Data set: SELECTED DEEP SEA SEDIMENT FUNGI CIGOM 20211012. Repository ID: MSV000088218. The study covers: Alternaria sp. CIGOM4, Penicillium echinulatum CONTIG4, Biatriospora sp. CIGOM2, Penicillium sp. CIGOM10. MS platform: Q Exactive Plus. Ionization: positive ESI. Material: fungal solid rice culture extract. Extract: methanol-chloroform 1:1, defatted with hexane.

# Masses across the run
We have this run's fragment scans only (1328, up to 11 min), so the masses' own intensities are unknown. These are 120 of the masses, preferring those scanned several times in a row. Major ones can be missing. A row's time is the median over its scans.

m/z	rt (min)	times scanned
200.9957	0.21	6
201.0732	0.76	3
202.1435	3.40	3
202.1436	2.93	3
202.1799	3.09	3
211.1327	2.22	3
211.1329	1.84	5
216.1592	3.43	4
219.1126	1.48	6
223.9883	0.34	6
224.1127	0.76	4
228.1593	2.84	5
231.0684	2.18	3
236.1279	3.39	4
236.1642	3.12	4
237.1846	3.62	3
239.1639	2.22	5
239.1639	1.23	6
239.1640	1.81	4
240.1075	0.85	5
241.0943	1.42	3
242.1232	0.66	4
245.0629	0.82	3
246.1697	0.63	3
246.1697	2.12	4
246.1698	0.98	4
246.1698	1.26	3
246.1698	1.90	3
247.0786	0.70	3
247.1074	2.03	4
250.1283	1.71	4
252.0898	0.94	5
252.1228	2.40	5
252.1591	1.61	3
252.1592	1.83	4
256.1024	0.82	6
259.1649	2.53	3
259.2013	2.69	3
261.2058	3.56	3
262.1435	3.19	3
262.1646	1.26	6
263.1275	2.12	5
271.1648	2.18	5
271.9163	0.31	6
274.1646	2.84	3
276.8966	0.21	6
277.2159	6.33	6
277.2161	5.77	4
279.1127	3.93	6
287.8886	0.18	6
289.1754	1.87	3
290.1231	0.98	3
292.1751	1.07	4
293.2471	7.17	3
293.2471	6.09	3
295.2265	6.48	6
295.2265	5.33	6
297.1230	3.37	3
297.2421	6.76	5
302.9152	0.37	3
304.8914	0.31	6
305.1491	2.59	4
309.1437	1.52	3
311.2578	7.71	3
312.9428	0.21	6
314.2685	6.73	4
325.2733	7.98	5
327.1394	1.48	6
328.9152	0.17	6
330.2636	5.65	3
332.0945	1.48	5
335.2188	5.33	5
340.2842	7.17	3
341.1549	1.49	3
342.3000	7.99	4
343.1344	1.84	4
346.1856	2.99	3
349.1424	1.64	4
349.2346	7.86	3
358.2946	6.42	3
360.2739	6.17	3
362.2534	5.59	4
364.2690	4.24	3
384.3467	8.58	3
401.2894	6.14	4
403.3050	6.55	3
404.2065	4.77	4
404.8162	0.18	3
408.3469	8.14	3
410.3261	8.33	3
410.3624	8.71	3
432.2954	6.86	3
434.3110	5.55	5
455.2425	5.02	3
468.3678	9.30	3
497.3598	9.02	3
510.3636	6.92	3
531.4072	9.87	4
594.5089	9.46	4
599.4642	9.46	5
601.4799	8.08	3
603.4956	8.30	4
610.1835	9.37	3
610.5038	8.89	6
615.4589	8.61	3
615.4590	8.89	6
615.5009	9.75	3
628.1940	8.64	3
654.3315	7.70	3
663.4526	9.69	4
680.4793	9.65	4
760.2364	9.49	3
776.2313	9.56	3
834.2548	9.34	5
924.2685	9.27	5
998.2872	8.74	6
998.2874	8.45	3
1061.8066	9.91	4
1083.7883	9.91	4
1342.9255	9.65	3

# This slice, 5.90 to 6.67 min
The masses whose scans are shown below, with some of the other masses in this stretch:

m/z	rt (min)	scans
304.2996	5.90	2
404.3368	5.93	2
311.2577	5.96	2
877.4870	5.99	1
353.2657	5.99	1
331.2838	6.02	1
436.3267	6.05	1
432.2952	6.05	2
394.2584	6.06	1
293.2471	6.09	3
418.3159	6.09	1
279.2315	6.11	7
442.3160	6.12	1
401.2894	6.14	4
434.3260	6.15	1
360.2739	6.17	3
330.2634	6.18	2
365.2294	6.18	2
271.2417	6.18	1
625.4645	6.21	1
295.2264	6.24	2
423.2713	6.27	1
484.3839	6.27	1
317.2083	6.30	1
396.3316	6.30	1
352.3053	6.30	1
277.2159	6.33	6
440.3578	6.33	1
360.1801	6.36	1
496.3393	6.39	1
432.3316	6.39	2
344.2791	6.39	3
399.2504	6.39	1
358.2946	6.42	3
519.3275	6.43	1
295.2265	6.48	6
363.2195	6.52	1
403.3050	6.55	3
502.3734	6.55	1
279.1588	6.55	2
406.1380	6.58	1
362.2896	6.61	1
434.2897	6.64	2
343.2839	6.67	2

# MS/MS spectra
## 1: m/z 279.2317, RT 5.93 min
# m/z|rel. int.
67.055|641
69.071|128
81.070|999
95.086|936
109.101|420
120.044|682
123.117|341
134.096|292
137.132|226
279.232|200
The ion is C18H31O2+. Class: Fatty Acyls.
Assigned peaks:
- 279.232 C18H31O2+ precursor
- 137.132 C10H17+ (loss of C8H14O2)
- 123.117 C9H15+ (loss of C9H16O2)
- 109.101 C8H13+ (loss of C10H18O2)
- 95.086 C7H11+ (loss of C11H20O2)
- 81.070 C6H9+ (loss of C12H22O2)
- 69.071 C5H9+
- 67.055 C5H7+

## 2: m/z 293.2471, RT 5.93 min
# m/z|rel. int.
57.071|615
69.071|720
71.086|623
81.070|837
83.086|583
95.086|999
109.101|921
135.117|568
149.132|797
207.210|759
A weak lead: FA 18:3 methyl ester, C19H32O2, [M+H]+.
Assigned peaks:
- 207.210 C15H27+ (loss of C4H6O2)
- 149.132 C11H17+ (loss of C8H16O2)
- 109.101 C8H13+ (loss of C11H20O2)
- 95.086 C7H11+ (loss of C12H22O2)
- 83.086 C6H11+
- 81.070 C6H9+
- 71.086 C5H11+
- 69.071 C5H9+
- 57.071 C4H9+

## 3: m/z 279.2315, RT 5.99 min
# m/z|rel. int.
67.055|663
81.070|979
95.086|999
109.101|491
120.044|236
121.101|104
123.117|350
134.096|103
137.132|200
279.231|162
The ion is C18H31O2+. Class: Fatty Acyls.
Assigned peaks:
- 279.231 C18H31O2+ precursor
- 137.132 C10H17+ (loss of C8H14O2)
- 123.117 C9H15+ (loss of C9H16O2)
- 109.101 C8H13+ (loss of C10H18O2)
- 95.086 C7H11+ (loss of C11H20O2)
- 81.070 C6H9+ (loss of C12H22O2)
- 67.055 C5H7+

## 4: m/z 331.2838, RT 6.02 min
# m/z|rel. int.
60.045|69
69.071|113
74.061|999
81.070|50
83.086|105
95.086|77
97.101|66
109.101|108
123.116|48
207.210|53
Ion formula probably C19H39O4+. Some main peaks are unassigned, so the spectrum may be mixed.

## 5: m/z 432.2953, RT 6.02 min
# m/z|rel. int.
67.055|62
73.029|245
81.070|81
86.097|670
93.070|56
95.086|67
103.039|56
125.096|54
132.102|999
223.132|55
C22H42NO7+; most likely C22H41NO7 as [M+H]+. No structure assigned. Class: Carboxylic acids and derivatives.
Structure candidates for C22H41NO7 [M+H]+, most likely first:
- CC(C)CC(NC(=O)CCCCCCCC(C)OC1OC(C)C(O)CC1O)C(=O)O (in silico) 12%
- CCC(C)C(NC(=O)CCCCCCCC(C)OC1OC(C)C(O)CC1O)C(=O)O (in silico) 3%
- none of these 85%
Assigned peaks:
- 223.132 C13H19O3+
- 132.102 C6H14NO2+
- 125.096 C8H13O+
- 103.039 C4H7O3+
- 95.086 C7H11+
- 93.070 C7H9+
- 86.097 C5H12N+
- 81.070 C6H9+
- 73.029 C3H5O2+
- 67.055 C5H7+

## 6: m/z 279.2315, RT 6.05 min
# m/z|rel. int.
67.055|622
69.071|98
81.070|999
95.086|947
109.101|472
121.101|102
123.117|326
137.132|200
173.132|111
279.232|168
The ion is C18H31O2+. Class: Fatty Acyls.
Assigned peaks:
- 279.232 C18H31O2+ precursor
- 137.132 C10H17+ (loss of C8H14O2)
- 123.117 C9H15+ (loss of C9H16O2)
- 109.101 C8H13+ (loss of C10H18O2)
- 95.086 C7H11+ (loss of C11H20O2)
- 81.070 C6H9+ (loss of C12H22O2)
- 69.071 C5H9+
- 67.055 C5H7+

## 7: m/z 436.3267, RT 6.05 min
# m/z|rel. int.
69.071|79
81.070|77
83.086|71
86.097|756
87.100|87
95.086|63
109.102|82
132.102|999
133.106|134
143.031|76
Ion formula probably C22H46NO7+. This ion alone may not settle the call.
Assigned peaks:
- 132.102 C6H14NO2+
- 109.102 C8H13+
- 95.086 C7H11+
- 86.097 C5H12N+
- 83.086 C6H11+
- 81.070 C6H9+
- 69.071 C5H9+

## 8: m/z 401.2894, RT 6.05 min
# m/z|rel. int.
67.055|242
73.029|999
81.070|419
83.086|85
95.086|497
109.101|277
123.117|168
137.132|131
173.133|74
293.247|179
C22H41O6+; most likely C22H40O6 as [M+H]+. No structure assigned. Class: Fatty Acyls.
Assigned peaks:
- 173.133 C13H17+
- 137.132 C10H17+
- 123.117 C9H15+
- 109.101 C8H13+
- 95.086 C7H11+
- 83.086 C6H11+
- 81.070 C6H9+
- 73.029 C3H5O2+
- 67.055 C5H7+

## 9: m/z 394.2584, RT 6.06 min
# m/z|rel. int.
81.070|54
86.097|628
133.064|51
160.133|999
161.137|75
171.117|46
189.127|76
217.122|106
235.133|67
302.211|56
C22H36NO5+; most likely C22H35NO5 as [M+H]+. No structure assigned.
Assigned peaks:
- 235.133 C14H19O3+ (loss of C8H17NO2)
- 217.122 C14H17O2+ (loss of C8H19NO3)
- 189.127 C13H17O+
- 171.117 C13H15+
- 160.133 C8H18NO2+
- 133.064 C9H9O+
- 86.097 C5H12N+
- 81.070 C6H9+

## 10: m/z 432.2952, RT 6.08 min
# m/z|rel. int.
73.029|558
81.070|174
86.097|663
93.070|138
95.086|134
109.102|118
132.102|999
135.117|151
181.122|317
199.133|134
C22H42NO7+; most likely C22H41NO7 as [M+H]+. No structure assigned. Class: Carboxylic acids and derivatives.
Structure candidates for C22H41NO7 [M+H]+, most likely first:
- CC(C)CC(NC(=O)CCCCCCCC(C)OC1OC(C)C(O)CC1O)C(=O)O (in silico) 12%
- CCC(C)C(NC(=O)CCCCCCCC(C)OC1OC(C)C(O)CC1O)C(=O)O (in silico) 3%
- none of these 85%
Assigned peaks:
- 199.133 C11H19O3+
- 181.122 C11H17O2+
- 132.102 C6H14NO2+
- 109.102 C8H13+
- 95.086 C7H11+
- 93.070 C7H9+
- 86.097 C5H12N+
- 81.070 C6H9+
- 73.029 C3H5O2+

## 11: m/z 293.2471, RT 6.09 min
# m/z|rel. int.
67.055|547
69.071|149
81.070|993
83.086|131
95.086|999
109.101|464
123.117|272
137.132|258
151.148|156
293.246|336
The ion is C19H33O2+. Class: Fatty Acyls.
Assigned peaks:
- 293.246 C19H33O2+ precursor
- 151.148 C11H19+ (loss of C8H14O2)
- 137.132 C10H17+ (loss of C9H16O2)
- 123.117 C9H15+ (loss of C10H18O2)
- 109.101 C8H13+ (loss of C11H20O2)
- 95.086 C7H11+ (loss of C12H22O2)
- 83.086 C6H11+
- 81.070 C6H9+
- 69.071 C5H9+
- 67.055 C5H7+

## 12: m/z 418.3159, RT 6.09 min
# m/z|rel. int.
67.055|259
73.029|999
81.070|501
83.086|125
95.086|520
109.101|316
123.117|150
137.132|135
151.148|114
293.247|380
Comes out with scan 8, and together they fit one molecule, C22H40O6, as [M+H]+ there and [M+NH4]+ here. So this ion is probably C22H44NO6+.
Assigned peaks:
- 293.247 C19H33O2+
- 151.148 C11H19+
- 137.132 C10H17+
- 123.117 C9H15+
- 109.101 C8H13+
- 95.086 C7H11+
- 83.086 C6H11+
- 81.070 C6H9+
- 73.029 C3H5O2+
- 67.055 C5H7+

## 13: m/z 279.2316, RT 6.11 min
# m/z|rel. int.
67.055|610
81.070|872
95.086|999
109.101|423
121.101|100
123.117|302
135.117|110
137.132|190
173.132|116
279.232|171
The ion is C18H31O2+. Class: Fatty Acyls.
Assigned peaks:
- 279.232 C18H31O2+ precursor
- 137.132 C10H17+ (loss of C8H14O2)
- 123.117 C9H15+ (loss of C9H16O2)
- 109.101 C8H13+ (loss of C10H18O2)
- 95.086 C7H11+ (loss of C11H20O2)
- 81.070 C6H9+ (loss of C12H22O2)
- 67.055 C5H7+

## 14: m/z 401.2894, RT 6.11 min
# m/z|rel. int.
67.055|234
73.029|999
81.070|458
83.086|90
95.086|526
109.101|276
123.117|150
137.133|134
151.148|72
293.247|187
C22H41O6+; most likely C22H40O6 as [M+H]+. No structure assigned. Class: Fatty Acyls.
Assigned peaks:
- 293.247 C19H33O2+ (loss of C3H8O4)
- 151.148 C11H19+
- 137.133 C10H17+
- 123.117 C9H15+
- 109.101 C8H13+
- 95.086 C7H11+
- 83.086 C6H11+
- 81.070 C6H9+
- 73.029 C3H5O2+
- 67.055 C5H7+

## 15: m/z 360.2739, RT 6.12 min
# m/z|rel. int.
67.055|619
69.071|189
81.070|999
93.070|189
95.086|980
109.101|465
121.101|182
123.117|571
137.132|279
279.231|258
C19H38NO5+; most likely C19H34O5 as [M+NH4]+. No structure assigned. Class: Fatty Acyls.
Assigned peaks:
- 279.231 C18H31O2+
- 137.132 C10H17+
- 123.117 C9H15+
- 109.101 C8H13+
- 95.086 C7H11+
- 93.070 C7H9+
- 81.070 C6H9+
- 69.071 C5H9+
- 67.055 C5H7+

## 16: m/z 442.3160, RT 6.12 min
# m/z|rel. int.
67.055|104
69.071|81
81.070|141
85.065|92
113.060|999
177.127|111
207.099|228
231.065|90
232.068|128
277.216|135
Ion formula probably C24H44NO6+.
Assigned peaks:
- 277.216 C18H29O2+ (loss of C6H15NO4)
- 177.127 C12H17O+
- 113.060 C6H9O2+
- 85.065 C5H9O+
- 81.070 C6H9+
- 69.071 C5H9+
- 67.055 C5H7+

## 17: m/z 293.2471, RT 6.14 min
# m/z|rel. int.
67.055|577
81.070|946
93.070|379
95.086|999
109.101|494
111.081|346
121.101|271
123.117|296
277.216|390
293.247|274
A weak lead: FA 18:3 methyl ester, C19H32O2, [M+H]+.
Assigned peaks:
- 293.247 C19H33O2+ precursor
- 277.216 C18H29O2+ (loss of CH4)
- 123.117 C9H15+ (loss of C10H18O2)
- 111.081 C7H11O+ (loss of C12H22O)
- 109.101 C8H13+ (loss of C11H20O2)
- 95.086 C7H11+ (loss of C12H22O2)
- 93.070 C7H9+
- 81.070 C6H9+
- 67.055 C5H7+

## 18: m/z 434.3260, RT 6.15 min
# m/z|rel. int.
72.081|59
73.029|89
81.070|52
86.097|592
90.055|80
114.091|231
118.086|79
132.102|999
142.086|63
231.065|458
Ion formula probably C26H44NO4+. This spectrum alone may not be enough to confirm it.
Assigned peaks:
- 81.070 C6H9+
- 73.029 C3H5O2+

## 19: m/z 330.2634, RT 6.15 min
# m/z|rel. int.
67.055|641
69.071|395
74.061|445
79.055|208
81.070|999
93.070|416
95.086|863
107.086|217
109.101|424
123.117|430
The ion is C18H36NO4+.
Assigned peaks:
- 123.117 C9H15+
- 109.101 C8H13+
- 107.086 C8H11+
- 95.086 C7H11+
- 93.070 C7H9+
- 81.070 C6H9+
- 79.055 C6H7+
- 69.071 C5H9+
- 67.055 C5H7+

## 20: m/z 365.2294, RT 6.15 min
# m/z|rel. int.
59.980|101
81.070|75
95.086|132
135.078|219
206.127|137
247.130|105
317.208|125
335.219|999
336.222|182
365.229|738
Elutes with scan 15, and the two masses fit one molecule, C19H34O5, as [M+NH4]+ there and [M+Na]+ here. The ion is then C19H34NaO5+.

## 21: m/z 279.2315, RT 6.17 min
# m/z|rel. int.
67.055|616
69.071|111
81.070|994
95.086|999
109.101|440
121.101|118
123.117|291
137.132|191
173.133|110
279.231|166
The ion is C18H31O2+. Class: Fatty Acyls.
Assigned peaks:
- 279.231 C18H31O2+ precursor
- 137.132 C10H17+ (loss of C8H14O2)
- 123.117 C9H15+ (loss of C9H16O2)
- 109.101 C8H13+ (loss of C10H18O2)
- 95.086 C7H11+ (loss of C11H20O2)
- 81.070 C6H9+ (loss of C12H22O2)
- 69.071 C5H9+
- 67.055 C5H7+

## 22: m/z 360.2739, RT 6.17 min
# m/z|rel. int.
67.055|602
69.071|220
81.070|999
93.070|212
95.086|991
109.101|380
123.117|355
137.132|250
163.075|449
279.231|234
C19H38NO5+; most likely C19H34O5 as [M+NH4]+. No structure assigned. Class: Fatty Acyls.
Assigned peaks:
- 279.231 C18H31O2+
- 163.075 C10H11O2+
- 137.132 C10H17+
- 123.117 C9H15+
- 109.101 C8H13+
- 95.086 C7H11+
- 93.070 C7H9+
- 81.070 C6H9+
- 69.071 C5H9+
- 67.055 C5H7+

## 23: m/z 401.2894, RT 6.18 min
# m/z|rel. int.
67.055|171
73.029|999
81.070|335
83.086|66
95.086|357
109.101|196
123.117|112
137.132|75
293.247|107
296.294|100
C22H41O6+; most likely C22H40O6 as [M+H]+. No structure assigned. Class: Fatty Acyls.
Assigned peaks:
- 137.132 C10H17+
- 123.117 C9H15+
- 109.101 C8H13+
- 95.086 C7H11+
- 83.086 C6H11+
- 81.070 C6H9+
- 73.029 C3H5O2+
- 67.055 C5H7+

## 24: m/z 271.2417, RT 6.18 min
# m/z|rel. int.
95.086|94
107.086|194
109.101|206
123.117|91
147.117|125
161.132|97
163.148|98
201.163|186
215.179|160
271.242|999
The ion is C20H31+.
Assigned peaks:
- 271.242 C20H31+ precursor
- 215.179 C16H23+ (loss of C4H8)
- 201.163 C15H21+ (loss of C5H10)
- 163.148 C12H19+ (loss of C8H12)
- 161.132 C12H17+ (loss of C8H14)
- 147.117 C11H15+ (loss of C9H16)
- 123.117 C9H15+ (loss of C11H16)
- 109.101 C8H13+ (loss of C12H18)
- 107.086 C8H11+ (loss of C12H20)
- 95.086 C7H11+ (loss of C13H20)

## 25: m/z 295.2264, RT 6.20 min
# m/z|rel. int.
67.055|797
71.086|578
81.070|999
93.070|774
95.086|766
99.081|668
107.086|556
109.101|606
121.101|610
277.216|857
The ion is C18H31O3+.
Assigned peaks:
- 277.216 C18H29O2+ (loss of H2O)
- 109.101 C8H13+ (loss of C10H18O3)
- 107.086 C8H11+ (loss of C10H20O3)
- 99.081 C6H11O+ (loss of C12H20O2)
- 95.086 C7H11+
- 93.070 C7H9+
- 81.070 C6H9+
- 71.086 C5H11+
- 67.055 C5H7+

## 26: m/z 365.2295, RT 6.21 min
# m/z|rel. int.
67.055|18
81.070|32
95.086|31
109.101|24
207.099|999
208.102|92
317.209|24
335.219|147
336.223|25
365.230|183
Comes out with scan 15, and together they fit one molecule, C19H34O5, as [M+NH4]+ there and [M+Na]+ here. That would make the ion C19H34NaO5+.
Assigned peaks:
- 365.230 C19H34NaO5+ precursor
- 207.099 C10H16NaO3+ (loss of C9H18O2)

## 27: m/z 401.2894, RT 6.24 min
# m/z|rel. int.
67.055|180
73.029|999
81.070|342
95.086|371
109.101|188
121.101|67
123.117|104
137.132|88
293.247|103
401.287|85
C22H41O6+; most likely C22H40O6 as [M+H]+. No structure assigned. Class: Fatty Acyls.
Assigned peaks:
- 401.287 C22H41O6+ precursor
- 293.247 C19H33O2+ (loss of C3H8O4)
- 137.132 C10H17+
- 123.117 C9H15+
- 109.101 C8H13+
- 95.086 C7H11+
- 81.070 C6H9+
- 73.029 C3H5O2+
- 67.055 C5H7+

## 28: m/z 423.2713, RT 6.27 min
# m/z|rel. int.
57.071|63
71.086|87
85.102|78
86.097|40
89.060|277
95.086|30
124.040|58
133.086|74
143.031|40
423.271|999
Fragments with one fitting formula: 133.086 C6H13O3+, 124.040 C6H6NO2+, 95.086 C7H11+, 89.060 C4H9O2+, 86.097 C5H12N+, 85.102 C6H13+.

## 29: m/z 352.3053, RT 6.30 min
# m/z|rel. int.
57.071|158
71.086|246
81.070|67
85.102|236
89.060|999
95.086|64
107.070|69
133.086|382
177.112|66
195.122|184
[M+NH4]+ of C18H38O5; a weak lead is 2-[2-[2-(2-decoxyethoxy)ethoxy]ethoxy]ethanol, CCCCCCCCCCOCCOCCOCCOCCO or something close to it. Class: Organooxygen compounds.
Assigned peaks:
- 195.122 C8H19O5+ (loss of C10H23N)
- 107.070 C4H11O3+
- 95.086 C7H11+
- 85.102 C6H13+
- 81.070 C6H9+
- 71.086 C5H11+
- 57.071 C4H9+

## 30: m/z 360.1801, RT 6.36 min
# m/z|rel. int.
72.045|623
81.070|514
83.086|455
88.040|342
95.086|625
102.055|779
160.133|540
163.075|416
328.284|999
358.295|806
Ion formula probably C20H26NO5+.
Assigned peaks:
- 163.075 C10H11O2+ (loss of C10H15NO3)
- 160.133 C8H18NO2+
- 102.055 C4H8NO2+
- 95.086 C7H11+
- 88.040 C3H6NO2+
- 83.086 C6H11+
- 81.070 C6H9+
- 72.045 C3H6NO+

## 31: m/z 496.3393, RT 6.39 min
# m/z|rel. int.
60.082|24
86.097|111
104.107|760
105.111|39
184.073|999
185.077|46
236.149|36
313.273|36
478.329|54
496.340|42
lysophosphatidylcholine; LPC 16:0; C24H50NO7P; [M+H]+. Branching and the place of the chain on the backbone are not determined.
Assigned peaks:
- 496.340 C24H51NO7P+ precursor
- 478.329 C24H49NO6P+ (loss of H2O)
- 184.073 C5H15NO4P+
- 104.107 C5H14NO+
- 86.097 C5H12N+

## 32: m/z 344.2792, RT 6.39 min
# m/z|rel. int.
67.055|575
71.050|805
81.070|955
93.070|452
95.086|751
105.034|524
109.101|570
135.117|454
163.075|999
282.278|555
The ion is C19H38NO4+.
Assigned peaks:
- 163.075 C10H11O2+
- 109.101 C8H13+
- 105.034 C7H5O+
- 95.086 C7H11+
- 93.070 C7H9+
- 81.070 C6H9+
- 71.050 C4H7O+
- 67.055 C5H7+

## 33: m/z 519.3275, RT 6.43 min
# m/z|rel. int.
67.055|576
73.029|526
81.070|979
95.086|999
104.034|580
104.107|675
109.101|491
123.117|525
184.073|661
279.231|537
Fragments with one fitting formula: 123.117 C9H15+, 109.101 C8H13+, 104.107 C5H14NO+, 104.034 C3H6NO3+, 95.086 C7H11+, 81.070 C6H9+. Candidate ion formulas, none certain: C25H47N2O9+, score 0.23.

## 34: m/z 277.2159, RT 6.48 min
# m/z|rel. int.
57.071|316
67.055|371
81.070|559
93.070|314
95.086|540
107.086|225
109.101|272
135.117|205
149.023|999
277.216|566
The ion is C18H29O2+. Class: Fatty Acyls.
Assigned peaks:
- 277.216 C18H29O2+ precursor
- 109.101 C8H13+ (loss of C10H16O2)
- 107.086 C8H11+ (loss of C10H18O2)
- 95.086 C7H11+ (loss of C11H18O2)
- 93.070 C7H9+ (loss of C11H20O2)
- 81.070 C6H9+ (loss of C12H20O2)
- 67.055 C5H7+
- 57.071 C4H9+

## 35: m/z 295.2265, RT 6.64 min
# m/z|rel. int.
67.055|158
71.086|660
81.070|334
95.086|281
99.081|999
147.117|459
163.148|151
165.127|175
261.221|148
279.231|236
The ion is C18H31O3+.
Assigned peaks:
- 165.127 C11H17O+ (loss of C7H14O2)
- 163.148 C12H19+ (loss of C6H12O3)
- 147.117 C11H15+ (loss of C7H16O3)
- 99.081 C6H11O+ (loss of C12H20O2)
- 95.086 C7H11+
- 81.070 C6H9+
- 71.086 C5H11+
- 67.055 C5H7+

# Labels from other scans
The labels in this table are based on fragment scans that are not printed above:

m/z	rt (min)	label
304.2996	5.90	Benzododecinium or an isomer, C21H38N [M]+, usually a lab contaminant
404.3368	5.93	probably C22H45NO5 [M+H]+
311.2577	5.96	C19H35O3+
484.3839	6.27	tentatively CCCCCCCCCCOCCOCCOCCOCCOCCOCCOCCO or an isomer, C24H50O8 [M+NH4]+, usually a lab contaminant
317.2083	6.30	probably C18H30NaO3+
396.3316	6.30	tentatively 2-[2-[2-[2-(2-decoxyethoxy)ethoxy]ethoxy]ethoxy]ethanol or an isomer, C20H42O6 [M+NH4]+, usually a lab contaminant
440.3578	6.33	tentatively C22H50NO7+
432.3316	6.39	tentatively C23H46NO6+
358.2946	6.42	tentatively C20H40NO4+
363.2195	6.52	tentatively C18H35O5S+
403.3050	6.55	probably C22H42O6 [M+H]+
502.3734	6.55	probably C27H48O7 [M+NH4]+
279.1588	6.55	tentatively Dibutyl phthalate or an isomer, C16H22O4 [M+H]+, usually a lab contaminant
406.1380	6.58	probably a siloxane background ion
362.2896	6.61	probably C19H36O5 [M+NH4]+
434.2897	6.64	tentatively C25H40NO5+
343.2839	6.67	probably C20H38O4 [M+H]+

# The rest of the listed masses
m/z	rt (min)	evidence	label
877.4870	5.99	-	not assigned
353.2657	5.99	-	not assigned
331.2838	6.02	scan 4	tentatively C19H39O4+ (the spectrum may be mixed)
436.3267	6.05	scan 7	tentatively C22H46NO7+
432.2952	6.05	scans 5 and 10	probably C22H41NO7 [M+H]+
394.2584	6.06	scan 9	probably C22H35NO5 [M+H]+
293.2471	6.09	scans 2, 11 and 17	tentatively FA 18:3 methyl ester, C19H32O2 [M+H]+
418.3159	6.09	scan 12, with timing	probably [M+NH4]+ of the molecule that gives 401.2894 (C22H40O6)
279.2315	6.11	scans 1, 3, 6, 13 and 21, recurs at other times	C18H31O2+ (perhaps background, or a peak's tail)
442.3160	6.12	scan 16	tentatively C24H44NO6+
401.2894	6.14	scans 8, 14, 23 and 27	probably C22H40O6 [M+H]+
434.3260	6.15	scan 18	tentatively C26H44NO4+
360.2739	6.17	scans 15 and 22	probably C19H34O5 [M+NH4]+
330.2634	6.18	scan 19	C18H36NO4+
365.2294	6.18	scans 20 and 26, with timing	probably [M+Na]+ of the molecule that gives 360.2739 (C19H34O5)
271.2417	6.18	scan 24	C20H31+
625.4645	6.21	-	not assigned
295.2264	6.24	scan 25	C18H31O3+
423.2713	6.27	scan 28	not assigned
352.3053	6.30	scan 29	tentatively 2-[2-[2-(2-decoxyethoxy)ethoxy]ethoxy]ethanol or an isomer, C18H38O5 [M+NH4]+, usually a lab contaminant
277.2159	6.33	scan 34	C18H29O2+
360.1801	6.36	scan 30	tentatively C20H26NO5+
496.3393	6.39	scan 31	LPC 16:0, C24H50NO7P [M+H]+
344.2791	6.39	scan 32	C19H38NO4+
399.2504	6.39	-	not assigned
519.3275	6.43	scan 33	not assigned
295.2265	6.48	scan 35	C18H31O3+

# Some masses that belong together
- At 6.14 min, 2 masses probably come from one molecule, C22H40O6: 401.2894 [M+H]+ and 418.3159 [M+NH4]+.
- At 6.17 min, 2 masses probably come from one molecule, C19H34O5: 360.2739 [M+NH4]+ and 365.2294 [M+Na]+.